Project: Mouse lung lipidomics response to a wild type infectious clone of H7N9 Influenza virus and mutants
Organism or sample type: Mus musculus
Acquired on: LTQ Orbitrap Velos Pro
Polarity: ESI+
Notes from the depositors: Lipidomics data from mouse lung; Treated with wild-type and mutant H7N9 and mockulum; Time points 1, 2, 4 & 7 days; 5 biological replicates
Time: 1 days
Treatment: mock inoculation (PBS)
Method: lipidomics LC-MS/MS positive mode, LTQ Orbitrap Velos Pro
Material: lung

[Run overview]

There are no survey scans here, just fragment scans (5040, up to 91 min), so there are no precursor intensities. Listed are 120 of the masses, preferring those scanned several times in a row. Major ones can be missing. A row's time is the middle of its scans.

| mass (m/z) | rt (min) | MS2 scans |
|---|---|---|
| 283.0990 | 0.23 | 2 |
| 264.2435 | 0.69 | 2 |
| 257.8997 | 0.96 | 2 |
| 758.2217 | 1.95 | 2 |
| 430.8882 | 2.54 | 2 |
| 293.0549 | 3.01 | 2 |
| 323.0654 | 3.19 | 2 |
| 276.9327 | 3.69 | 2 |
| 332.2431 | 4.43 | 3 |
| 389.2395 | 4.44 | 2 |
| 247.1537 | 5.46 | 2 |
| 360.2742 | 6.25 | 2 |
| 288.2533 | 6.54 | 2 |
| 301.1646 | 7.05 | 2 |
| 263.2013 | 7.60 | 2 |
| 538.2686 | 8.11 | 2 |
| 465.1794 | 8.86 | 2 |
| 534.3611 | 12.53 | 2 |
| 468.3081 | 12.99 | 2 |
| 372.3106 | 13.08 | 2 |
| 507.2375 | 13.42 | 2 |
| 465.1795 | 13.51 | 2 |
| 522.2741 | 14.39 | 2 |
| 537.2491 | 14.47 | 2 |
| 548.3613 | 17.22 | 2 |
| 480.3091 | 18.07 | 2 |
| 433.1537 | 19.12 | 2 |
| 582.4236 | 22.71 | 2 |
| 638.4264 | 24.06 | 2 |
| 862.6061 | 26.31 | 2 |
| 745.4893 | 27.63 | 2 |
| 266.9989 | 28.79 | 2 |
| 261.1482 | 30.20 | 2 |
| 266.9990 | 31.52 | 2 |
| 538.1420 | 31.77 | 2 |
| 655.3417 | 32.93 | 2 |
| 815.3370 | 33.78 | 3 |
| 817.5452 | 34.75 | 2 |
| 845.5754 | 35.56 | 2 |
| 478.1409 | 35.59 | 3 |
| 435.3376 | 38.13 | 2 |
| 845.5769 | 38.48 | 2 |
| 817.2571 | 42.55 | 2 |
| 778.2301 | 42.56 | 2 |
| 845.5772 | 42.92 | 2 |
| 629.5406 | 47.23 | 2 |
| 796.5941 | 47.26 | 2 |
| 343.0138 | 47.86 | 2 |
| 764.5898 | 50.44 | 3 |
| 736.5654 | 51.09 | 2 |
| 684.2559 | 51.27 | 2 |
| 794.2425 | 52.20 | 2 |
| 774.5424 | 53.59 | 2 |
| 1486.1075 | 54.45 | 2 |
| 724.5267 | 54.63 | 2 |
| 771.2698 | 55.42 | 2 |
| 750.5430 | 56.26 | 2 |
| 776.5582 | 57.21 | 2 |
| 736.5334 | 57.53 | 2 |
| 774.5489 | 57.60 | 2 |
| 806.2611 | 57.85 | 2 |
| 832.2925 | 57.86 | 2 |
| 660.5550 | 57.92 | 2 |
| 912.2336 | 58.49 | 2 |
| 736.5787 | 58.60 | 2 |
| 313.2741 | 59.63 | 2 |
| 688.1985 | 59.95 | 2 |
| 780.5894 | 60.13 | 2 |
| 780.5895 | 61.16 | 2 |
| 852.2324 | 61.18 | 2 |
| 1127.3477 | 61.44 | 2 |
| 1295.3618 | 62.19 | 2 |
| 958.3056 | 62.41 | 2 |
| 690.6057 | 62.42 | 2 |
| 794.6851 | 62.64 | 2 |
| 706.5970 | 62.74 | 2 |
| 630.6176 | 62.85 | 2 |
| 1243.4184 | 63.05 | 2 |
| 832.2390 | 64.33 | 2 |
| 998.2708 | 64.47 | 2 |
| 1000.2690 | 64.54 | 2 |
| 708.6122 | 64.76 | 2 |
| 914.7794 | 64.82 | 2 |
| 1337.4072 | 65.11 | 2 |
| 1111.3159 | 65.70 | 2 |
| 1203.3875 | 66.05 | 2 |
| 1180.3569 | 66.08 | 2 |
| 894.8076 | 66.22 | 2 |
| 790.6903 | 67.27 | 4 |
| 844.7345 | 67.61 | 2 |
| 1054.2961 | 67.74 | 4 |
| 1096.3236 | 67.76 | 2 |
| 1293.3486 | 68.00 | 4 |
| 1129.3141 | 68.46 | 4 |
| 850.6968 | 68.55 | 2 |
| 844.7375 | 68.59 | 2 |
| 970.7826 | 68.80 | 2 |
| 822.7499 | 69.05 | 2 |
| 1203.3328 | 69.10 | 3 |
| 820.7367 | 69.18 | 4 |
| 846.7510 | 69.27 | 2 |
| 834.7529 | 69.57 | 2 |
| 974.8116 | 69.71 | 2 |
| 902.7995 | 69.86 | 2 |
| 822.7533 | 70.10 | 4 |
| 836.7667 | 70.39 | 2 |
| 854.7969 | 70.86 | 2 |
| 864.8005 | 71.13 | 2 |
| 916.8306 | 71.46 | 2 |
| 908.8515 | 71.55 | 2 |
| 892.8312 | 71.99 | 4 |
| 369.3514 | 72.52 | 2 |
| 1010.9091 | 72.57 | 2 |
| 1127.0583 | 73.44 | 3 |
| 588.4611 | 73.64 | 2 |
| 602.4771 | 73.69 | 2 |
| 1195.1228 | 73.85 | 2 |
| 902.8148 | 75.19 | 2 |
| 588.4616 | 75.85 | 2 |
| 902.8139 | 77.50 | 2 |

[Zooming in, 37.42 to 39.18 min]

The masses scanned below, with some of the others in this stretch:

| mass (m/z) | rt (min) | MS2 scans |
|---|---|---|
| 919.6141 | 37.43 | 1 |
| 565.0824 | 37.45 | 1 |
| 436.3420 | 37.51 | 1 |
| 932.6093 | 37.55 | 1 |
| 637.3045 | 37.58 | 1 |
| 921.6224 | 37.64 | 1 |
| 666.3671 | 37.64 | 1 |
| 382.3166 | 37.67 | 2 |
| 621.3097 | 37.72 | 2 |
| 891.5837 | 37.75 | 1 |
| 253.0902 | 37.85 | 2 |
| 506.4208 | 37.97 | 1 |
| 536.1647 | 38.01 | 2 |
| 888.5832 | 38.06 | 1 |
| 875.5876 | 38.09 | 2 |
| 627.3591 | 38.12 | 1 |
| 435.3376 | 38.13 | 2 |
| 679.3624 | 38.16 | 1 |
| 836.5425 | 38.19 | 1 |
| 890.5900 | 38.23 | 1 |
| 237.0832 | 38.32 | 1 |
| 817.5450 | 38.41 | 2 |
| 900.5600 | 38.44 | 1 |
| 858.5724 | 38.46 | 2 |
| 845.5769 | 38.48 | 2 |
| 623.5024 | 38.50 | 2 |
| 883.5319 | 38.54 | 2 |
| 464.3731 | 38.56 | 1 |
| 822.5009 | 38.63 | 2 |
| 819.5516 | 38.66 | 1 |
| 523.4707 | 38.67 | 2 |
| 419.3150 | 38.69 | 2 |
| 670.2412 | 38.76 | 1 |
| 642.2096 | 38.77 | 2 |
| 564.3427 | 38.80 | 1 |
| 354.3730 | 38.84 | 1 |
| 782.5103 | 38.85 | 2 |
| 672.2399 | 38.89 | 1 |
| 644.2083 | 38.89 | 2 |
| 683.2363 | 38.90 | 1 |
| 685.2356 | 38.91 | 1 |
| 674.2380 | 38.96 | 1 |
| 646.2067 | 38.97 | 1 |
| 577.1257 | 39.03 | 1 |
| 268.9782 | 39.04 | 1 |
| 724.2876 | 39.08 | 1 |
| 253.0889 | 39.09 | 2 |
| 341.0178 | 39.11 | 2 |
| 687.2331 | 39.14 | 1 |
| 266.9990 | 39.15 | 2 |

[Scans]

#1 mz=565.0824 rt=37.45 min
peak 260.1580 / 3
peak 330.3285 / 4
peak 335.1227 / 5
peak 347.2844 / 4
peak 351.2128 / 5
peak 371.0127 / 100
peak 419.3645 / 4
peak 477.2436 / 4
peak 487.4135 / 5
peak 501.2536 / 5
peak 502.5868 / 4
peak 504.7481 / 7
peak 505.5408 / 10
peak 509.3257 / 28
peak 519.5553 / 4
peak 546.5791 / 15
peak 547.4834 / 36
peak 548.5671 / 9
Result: Tentatively dTDP-D-glucose, Cc1cn(C2CC(O)C(COP(=O)(O)OP(=O)(O)OC3OC(CO)C(O)C(O)C3O)O2)c(=O)[nH]c1=O or a related isomer (C16H26N2O16P2, [M+H]+). Estimated probability 0.58.

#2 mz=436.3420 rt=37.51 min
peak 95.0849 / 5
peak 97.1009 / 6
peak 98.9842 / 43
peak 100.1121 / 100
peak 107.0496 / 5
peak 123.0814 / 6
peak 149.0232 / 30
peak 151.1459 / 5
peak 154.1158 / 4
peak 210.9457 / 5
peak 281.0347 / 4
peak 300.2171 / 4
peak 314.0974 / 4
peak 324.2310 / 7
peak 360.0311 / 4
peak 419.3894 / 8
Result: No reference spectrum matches. Formula: undetermined. Low-mass fragments fit 100.1121 C6H14N+, 97.1009 C7H13+, 95.0849 C7H11+.

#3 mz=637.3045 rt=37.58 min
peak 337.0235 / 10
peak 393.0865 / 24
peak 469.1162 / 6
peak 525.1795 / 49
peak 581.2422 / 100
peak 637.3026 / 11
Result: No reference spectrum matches. Ranked ion formulas (unconfirmed): C28H46N4NaO11+, score 0.12. Neutral losses: C4H8 to 581.2422.

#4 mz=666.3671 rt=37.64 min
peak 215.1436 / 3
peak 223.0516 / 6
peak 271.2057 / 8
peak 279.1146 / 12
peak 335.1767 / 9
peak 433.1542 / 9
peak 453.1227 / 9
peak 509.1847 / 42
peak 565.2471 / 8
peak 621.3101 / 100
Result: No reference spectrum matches. Ranked ion formulas (unconfirmed): C35H58NO7P2+, score 0.42. Neutral losses: C2H7N to 621.3101.

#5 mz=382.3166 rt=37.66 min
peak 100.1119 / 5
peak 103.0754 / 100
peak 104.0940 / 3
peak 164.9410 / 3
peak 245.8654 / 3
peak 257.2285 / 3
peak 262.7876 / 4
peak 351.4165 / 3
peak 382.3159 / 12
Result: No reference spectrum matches. Formula: undetermined. Low-mass fragments fit 103.0754 C5H11O2+, 100.1119 C6H14N+.

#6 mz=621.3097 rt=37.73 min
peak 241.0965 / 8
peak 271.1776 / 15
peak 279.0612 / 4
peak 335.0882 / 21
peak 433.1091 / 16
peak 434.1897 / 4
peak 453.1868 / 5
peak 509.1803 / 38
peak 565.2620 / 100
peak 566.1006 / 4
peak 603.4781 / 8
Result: The ion is C33H51O7P2+. This scan alone may not settle the call.

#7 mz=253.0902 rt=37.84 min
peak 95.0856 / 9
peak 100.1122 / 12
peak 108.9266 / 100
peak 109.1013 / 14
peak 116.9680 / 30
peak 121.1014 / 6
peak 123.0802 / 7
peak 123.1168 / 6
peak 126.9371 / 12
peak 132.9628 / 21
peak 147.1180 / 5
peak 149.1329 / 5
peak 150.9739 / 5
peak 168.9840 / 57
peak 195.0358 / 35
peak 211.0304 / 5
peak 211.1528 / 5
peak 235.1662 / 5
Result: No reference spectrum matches. Formula: undetermined. Low-mass fragments fit 149.1329 C11H17+, 123.1168 C9H15+, 123.0802 C8H11O+, 121.1014 C9H13+, 109.1013 C8H13+, 95.0856 C7H11+.

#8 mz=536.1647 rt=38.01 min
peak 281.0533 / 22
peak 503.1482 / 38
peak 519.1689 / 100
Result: Likely siloxane background ion. This scan alone may not settle the call. Estimated probability 0.93.

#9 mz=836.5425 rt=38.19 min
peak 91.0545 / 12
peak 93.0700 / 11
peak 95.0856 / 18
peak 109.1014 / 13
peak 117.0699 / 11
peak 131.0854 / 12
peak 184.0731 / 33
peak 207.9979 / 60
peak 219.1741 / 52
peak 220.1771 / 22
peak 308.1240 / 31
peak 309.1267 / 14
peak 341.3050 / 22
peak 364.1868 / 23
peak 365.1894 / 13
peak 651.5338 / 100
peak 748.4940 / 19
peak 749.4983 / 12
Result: Probably PS 40:6, C46H78NO10P, as [M+H]+. Estimated probability 0.89.
Assigned peaks: 91.0545 = C7H7+; 93.0700 = C7H9+; 95.0856 = C7H11+; 109.1014 = C8H13+; 117.0699 = C9H9+; 131.0854 = C10H11+; 184.0731 = C5H15NO4P+; 219.1741 = C15H23O+; 341.3050 = C21H41O3+; 364.1868 = C16H31NO6P+; 365.1894 = C27H25O+; 748.4940 = C42H71NO8P+

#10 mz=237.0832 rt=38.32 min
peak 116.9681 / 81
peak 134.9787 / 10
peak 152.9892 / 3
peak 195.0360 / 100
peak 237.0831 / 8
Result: Likely inorganic or metal-containing ion. Estimated probability 0.93.

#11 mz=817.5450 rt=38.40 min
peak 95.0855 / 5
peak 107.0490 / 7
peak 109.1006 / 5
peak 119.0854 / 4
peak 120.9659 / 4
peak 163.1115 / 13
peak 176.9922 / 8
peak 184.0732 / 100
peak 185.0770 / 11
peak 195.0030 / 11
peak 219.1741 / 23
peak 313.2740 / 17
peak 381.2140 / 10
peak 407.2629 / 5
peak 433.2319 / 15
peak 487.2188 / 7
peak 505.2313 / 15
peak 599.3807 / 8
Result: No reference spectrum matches. Formula: undetermined. Low-mass fragments fit 163.1115 C11H15O+, 107.0490 C7H7O+.

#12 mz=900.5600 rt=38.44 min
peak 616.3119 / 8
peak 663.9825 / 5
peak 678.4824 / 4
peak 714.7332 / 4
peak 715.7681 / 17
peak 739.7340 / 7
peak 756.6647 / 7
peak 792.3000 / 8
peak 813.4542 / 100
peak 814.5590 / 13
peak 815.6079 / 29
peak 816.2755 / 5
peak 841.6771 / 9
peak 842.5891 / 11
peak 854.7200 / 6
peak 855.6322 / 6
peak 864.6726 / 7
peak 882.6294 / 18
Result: Best ion formula, uncertain: C47H83NO13P+. Another ion of the same compound would help confirm this. Estimated probability 0.78.
Assigned peaks: 616.3119 = C26H51NO13P+; 813.4542 = C42H70O13P+; 814.5590 = C44H81NO10P+

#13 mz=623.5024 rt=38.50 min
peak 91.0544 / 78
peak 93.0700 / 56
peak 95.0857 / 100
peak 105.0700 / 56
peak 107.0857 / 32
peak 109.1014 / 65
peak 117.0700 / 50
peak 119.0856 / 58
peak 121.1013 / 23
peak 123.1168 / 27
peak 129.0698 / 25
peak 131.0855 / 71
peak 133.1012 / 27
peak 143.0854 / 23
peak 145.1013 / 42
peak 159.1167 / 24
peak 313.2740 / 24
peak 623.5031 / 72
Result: C41H67O4+; most likely C41H68O5 as [M+H-H2O]+. No structure assigned. Estimated probability 0.96. Likely class: Glycerolipids.
Assigned peaks: 91.0544 = C7H7+; 93.0700 = C7H9+; 95.0857 = C7H11+; 105.0700 = C8H9+; 107.0857 = C8H11+; 109.1014 = C8H13+; 117.0700 = C9H9+; 119.0856 = C9H11+; 121.1013 = C9H13+; 123.1168 = C9H15+; 129.0698 = C10H9+; 131.0855 = C10H11+; 133.1012 = C10H13+; 143.0854 = C11H11+; 145.1013 = C11H13+; 159.1167 = C12H15+; 313.2740 = C19H37O3+; 623.5031 = precursor

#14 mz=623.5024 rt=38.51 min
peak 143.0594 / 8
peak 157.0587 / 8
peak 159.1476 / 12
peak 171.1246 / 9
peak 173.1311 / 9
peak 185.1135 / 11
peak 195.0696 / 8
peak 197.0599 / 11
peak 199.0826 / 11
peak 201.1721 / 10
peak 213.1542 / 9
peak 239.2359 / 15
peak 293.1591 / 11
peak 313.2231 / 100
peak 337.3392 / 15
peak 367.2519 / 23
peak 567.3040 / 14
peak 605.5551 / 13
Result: The ion is C41H67O4+. This scan alone may not settle the call. Some main peaks are unassigned, so the spectrum may be mixed.

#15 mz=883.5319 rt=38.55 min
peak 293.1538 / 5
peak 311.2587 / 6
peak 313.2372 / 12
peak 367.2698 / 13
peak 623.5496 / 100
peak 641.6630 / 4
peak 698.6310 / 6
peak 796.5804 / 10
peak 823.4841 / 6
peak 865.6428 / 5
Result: The ion is C47H80O13P+. This scan alone may not settle the call.

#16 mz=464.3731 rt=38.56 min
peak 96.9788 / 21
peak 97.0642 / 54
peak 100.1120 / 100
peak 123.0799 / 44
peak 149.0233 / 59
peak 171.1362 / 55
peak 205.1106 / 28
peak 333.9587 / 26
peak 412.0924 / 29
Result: Best ion formula, uncertain: C28H50NO4+. Estimated probability 0.86.
Assigned peaks: 97.0642 = C6H9O+; 100.1120 = C6H14N+; 123.0799 = C8H11O+; 149.0233 = C8H5O3+; 205.1106 = C12H15NO2+•

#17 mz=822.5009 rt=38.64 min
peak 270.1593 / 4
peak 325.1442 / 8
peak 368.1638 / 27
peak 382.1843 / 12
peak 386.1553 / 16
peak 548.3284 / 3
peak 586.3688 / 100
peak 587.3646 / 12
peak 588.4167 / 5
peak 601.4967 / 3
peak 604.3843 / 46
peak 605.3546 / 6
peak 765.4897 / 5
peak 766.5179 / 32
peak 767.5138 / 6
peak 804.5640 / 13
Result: C48H69N3NaO7+; most likely C48H69N3O7 as [M+Na]+. No structure assigned. This scan alone may not settle the call. Estimated probability 0.83.
Assigned peaks: 325.1442 = C20H21O4+; 368.1638 = C25H22NO2+; 382.1843 = C17H29NNaO7+; 386.1553 = C28H20NO+; 587.3646 = C31H52N2NaO7+; 604.3843 = C35H53N2NaO5+•; 605.3546 = C34H50N2NaO6+
Chance of each structure for C48H69N3O7 [M+Na]+: CC(C)(C)c1cc(Cn2c(=O)n(Cc3cc(C(C)(C)C)c(O)c(C(C)(C)C)c3)c(=O)n(Cc3cc(C(C)(C)C)c(O)c(C(C)(C)CO)c3)c2=O)cc(C(C)(C)C)c1O (in silico): 5%; CC(C)(C)c1cc(Cn2c(=O)n(Cc3cc(C(C)(C)C)c(O)c(C(C)(C)C)c3)c(=O)n(C(O)c3cc(C(C)(C)C)c(O)c(C(C)(C)C)c3)c2=O)cc(C(C)(C)C)c1O (in silico): 3%; CC(C)(C)c1cc(Cn2c(=O)n(Cc3cc(C(C)(C)C)c(O)c(C(C)(C)C)c3)c(=O)n(Cc3cc(C(C)(C)C)c(O)c(C(C)(C)C)c3O)c2=O)cc(C(C)(C)C)c1O (in silico): 3%; other: 89%

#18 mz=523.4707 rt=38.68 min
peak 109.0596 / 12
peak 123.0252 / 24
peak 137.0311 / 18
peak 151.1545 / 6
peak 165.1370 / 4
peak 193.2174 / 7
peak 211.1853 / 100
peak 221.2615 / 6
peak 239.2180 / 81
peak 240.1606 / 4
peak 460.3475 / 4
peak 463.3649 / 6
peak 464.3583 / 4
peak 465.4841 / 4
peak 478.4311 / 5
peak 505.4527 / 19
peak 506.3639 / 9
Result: The ion is C33H63O4+. This scan alone may not settle the call.

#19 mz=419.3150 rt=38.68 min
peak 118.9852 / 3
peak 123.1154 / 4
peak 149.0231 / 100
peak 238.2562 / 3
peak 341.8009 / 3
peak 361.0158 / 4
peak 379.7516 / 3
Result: C26H43O4+; most likely C26H42O4 as [M+H]+. No structure assigned. Estimated probability 0.81. Likely class: Benzene and substituted derivatives.
Assigned peaks: 149.0231 = C8H5O3+
Chance of each structure for C26H42O4 [M+H]+: Diisononyl phthalate, CC(C)CCCCCCOC(=O)c1ccccc1C(=O)OCCCCCCC(C)C: 9%; Octyl decyl phthalate, CCCCCCCCCCOC(=O)c1ccccc1C(=O)OCCCCCCCC: 6%; 2-O-(5-methylhexyl) 1-O-undecyl benzene-1,2-dicarboxylate, CCCCCCCCCCCOC(=O)c1ccccc1C(=O)OCCCCC(C)C: 5%; 1-O-dodecyl 2-O-(4-methylpentyl) benzene-1,2-dicarboxylate, CCCCCCCCCCCCOC(=O)c1ccccc1C(=O)OCCCC(C)C: 5%; 2-O-butan-2-yl 1-O-tetradecyl benzene-1,2-dicarboxylate, CCCCCCCCCCCCCCOC(=O)c1ccccc1C(=O)OC(C)CC: 5%; other: 70%

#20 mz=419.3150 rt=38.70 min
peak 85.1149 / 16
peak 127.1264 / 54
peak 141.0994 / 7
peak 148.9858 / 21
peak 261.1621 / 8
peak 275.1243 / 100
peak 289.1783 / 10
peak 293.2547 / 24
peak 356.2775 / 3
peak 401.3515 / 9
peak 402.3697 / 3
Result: The ion is C26H43O4+. This scan alone may not settle the call. Some main peaks are unassigned, so the spectrum may be mixed.

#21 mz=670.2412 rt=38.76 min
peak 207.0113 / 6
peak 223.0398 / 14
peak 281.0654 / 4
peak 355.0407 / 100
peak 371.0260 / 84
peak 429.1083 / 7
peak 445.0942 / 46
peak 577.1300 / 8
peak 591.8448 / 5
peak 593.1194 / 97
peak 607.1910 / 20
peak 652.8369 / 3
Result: Likely siloxane background ion. This scan alone may not settle the call. Estimated probability 0.93.

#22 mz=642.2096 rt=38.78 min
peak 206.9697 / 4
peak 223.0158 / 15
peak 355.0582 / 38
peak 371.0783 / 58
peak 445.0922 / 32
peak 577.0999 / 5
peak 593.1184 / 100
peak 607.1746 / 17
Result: Likely siloxane background ion. This scan alone may not settle the call. Estimated probability 0.93.

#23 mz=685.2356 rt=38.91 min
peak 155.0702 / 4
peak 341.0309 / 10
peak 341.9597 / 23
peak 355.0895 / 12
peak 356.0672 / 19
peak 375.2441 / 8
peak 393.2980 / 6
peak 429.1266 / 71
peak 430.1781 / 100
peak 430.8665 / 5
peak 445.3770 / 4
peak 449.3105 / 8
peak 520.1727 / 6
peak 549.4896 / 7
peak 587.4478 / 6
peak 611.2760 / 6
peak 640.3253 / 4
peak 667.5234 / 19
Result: Likely siloxane background ion. This scan alone may not settle the call. Estimated probability 0.85.

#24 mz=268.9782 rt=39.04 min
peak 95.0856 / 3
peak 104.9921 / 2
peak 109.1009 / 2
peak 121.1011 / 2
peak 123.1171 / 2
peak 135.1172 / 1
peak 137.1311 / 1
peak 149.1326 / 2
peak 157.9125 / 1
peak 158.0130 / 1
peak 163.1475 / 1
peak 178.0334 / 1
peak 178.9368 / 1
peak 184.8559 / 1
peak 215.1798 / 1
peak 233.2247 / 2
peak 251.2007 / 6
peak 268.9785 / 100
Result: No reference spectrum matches. Formula: undetermined.

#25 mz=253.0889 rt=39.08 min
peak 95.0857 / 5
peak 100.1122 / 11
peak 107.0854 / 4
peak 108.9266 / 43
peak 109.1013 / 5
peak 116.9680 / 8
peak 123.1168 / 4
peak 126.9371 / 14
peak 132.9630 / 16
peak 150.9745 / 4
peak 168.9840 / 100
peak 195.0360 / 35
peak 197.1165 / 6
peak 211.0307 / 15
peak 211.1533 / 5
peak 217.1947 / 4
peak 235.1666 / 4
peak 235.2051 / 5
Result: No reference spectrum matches. Formula: undetermined. Low-mass fragments fit 109.1013 C8H13+.

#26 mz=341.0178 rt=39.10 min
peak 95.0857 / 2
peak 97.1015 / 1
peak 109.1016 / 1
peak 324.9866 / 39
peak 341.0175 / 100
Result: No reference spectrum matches. Ranked ion formulas (unconfirmed): C10H15O9P2+, score 0.57; C12H15KO7P+, score 0.14. The first would be C10H14O9P2 as [M+H]+. Assuming C10H15O9P2+: peaks explained: 324.9866 C9H11O9P2+, 95.0857 C7H11+.

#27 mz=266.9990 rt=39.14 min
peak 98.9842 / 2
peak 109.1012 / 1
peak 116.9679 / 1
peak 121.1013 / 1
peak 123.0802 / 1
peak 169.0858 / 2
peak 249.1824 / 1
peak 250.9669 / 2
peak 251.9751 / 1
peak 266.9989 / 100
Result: Likely inorganic or metal-containing ion. This scan alone may not settle the call. Estimated probability 0.78.

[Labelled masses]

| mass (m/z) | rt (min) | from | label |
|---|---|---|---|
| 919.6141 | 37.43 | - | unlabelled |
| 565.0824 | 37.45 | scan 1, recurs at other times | tentatively dTDP-D-glucose or an isomer, C16H26N2O16P2 [M+H]+ (perhaps background, or a peak's tail) |
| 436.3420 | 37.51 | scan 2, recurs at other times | unlabelled (perhaps background, or a peak's tail) |
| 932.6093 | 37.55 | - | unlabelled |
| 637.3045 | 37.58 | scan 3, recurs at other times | unlabelled (perhaps background, or a peak's tail) |
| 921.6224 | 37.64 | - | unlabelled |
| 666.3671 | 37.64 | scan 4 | unlabelled |
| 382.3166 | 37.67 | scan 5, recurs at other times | unlabelled (perhaps background, or a peak's tail) |
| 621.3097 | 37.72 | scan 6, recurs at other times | probably C33H51O7P2+ (perhaps background, or a peak's tail) |
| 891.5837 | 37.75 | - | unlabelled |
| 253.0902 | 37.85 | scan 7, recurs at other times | unlabelled (perhaps background, or a peak's tail) |
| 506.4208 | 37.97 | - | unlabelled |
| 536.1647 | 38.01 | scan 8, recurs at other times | probably a siloxane background ion (perhaps background, or a peak's tail) |
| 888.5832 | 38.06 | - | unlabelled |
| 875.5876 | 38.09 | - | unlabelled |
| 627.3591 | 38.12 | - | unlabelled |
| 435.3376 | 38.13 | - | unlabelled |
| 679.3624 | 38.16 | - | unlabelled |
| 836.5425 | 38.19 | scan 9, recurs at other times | likely PS 40:6, C46H78NO10P [M+H]+ (perhaps background, or a peak's tail) |
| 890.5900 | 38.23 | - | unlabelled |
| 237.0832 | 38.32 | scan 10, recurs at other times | probably an inorganic or metal-containing ion (perhaps background, or a peak's tail) |
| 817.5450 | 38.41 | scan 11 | unlabelled |
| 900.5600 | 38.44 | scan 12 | tentatively C47H83NO13P+ |
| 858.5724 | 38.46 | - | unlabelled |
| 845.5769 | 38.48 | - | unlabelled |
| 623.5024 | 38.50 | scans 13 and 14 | probably C41H68O5 [M+H-H2O]+ |
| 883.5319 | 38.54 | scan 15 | probably C47H80O13P+ |
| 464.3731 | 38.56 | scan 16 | tentatively C28H50NO4+ |
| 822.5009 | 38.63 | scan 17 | probably C48H69N3O7 [M+Na]+ |
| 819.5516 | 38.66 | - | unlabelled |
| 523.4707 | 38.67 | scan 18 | probably C33H63O4+ |
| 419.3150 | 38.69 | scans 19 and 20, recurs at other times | probably C26H42O4 [M+H]+ (perhaps background, or a peak's tail) |
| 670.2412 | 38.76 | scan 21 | probably a siloxane background ion |
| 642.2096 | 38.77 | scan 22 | probably a siloxane background ion |
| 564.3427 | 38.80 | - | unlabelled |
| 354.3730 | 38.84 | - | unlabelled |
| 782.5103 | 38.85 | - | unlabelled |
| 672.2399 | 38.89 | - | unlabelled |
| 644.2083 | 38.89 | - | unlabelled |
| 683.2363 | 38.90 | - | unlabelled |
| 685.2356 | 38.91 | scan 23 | probably a siloxane background ion |
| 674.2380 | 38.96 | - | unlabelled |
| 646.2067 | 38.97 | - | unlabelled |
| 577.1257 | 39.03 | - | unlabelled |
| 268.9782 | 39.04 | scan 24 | unlabelled |
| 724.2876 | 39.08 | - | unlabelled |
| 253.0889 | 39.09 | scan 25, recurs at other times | unlabelled (perhaps background, or a peak's tail) |
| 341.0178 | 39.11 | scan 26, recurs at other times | unlabelled (perhaps background, or a peak's tail) |
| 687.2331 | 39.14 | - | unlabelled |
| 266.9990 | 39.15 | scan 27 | probably an inorganic or metal-containing ion |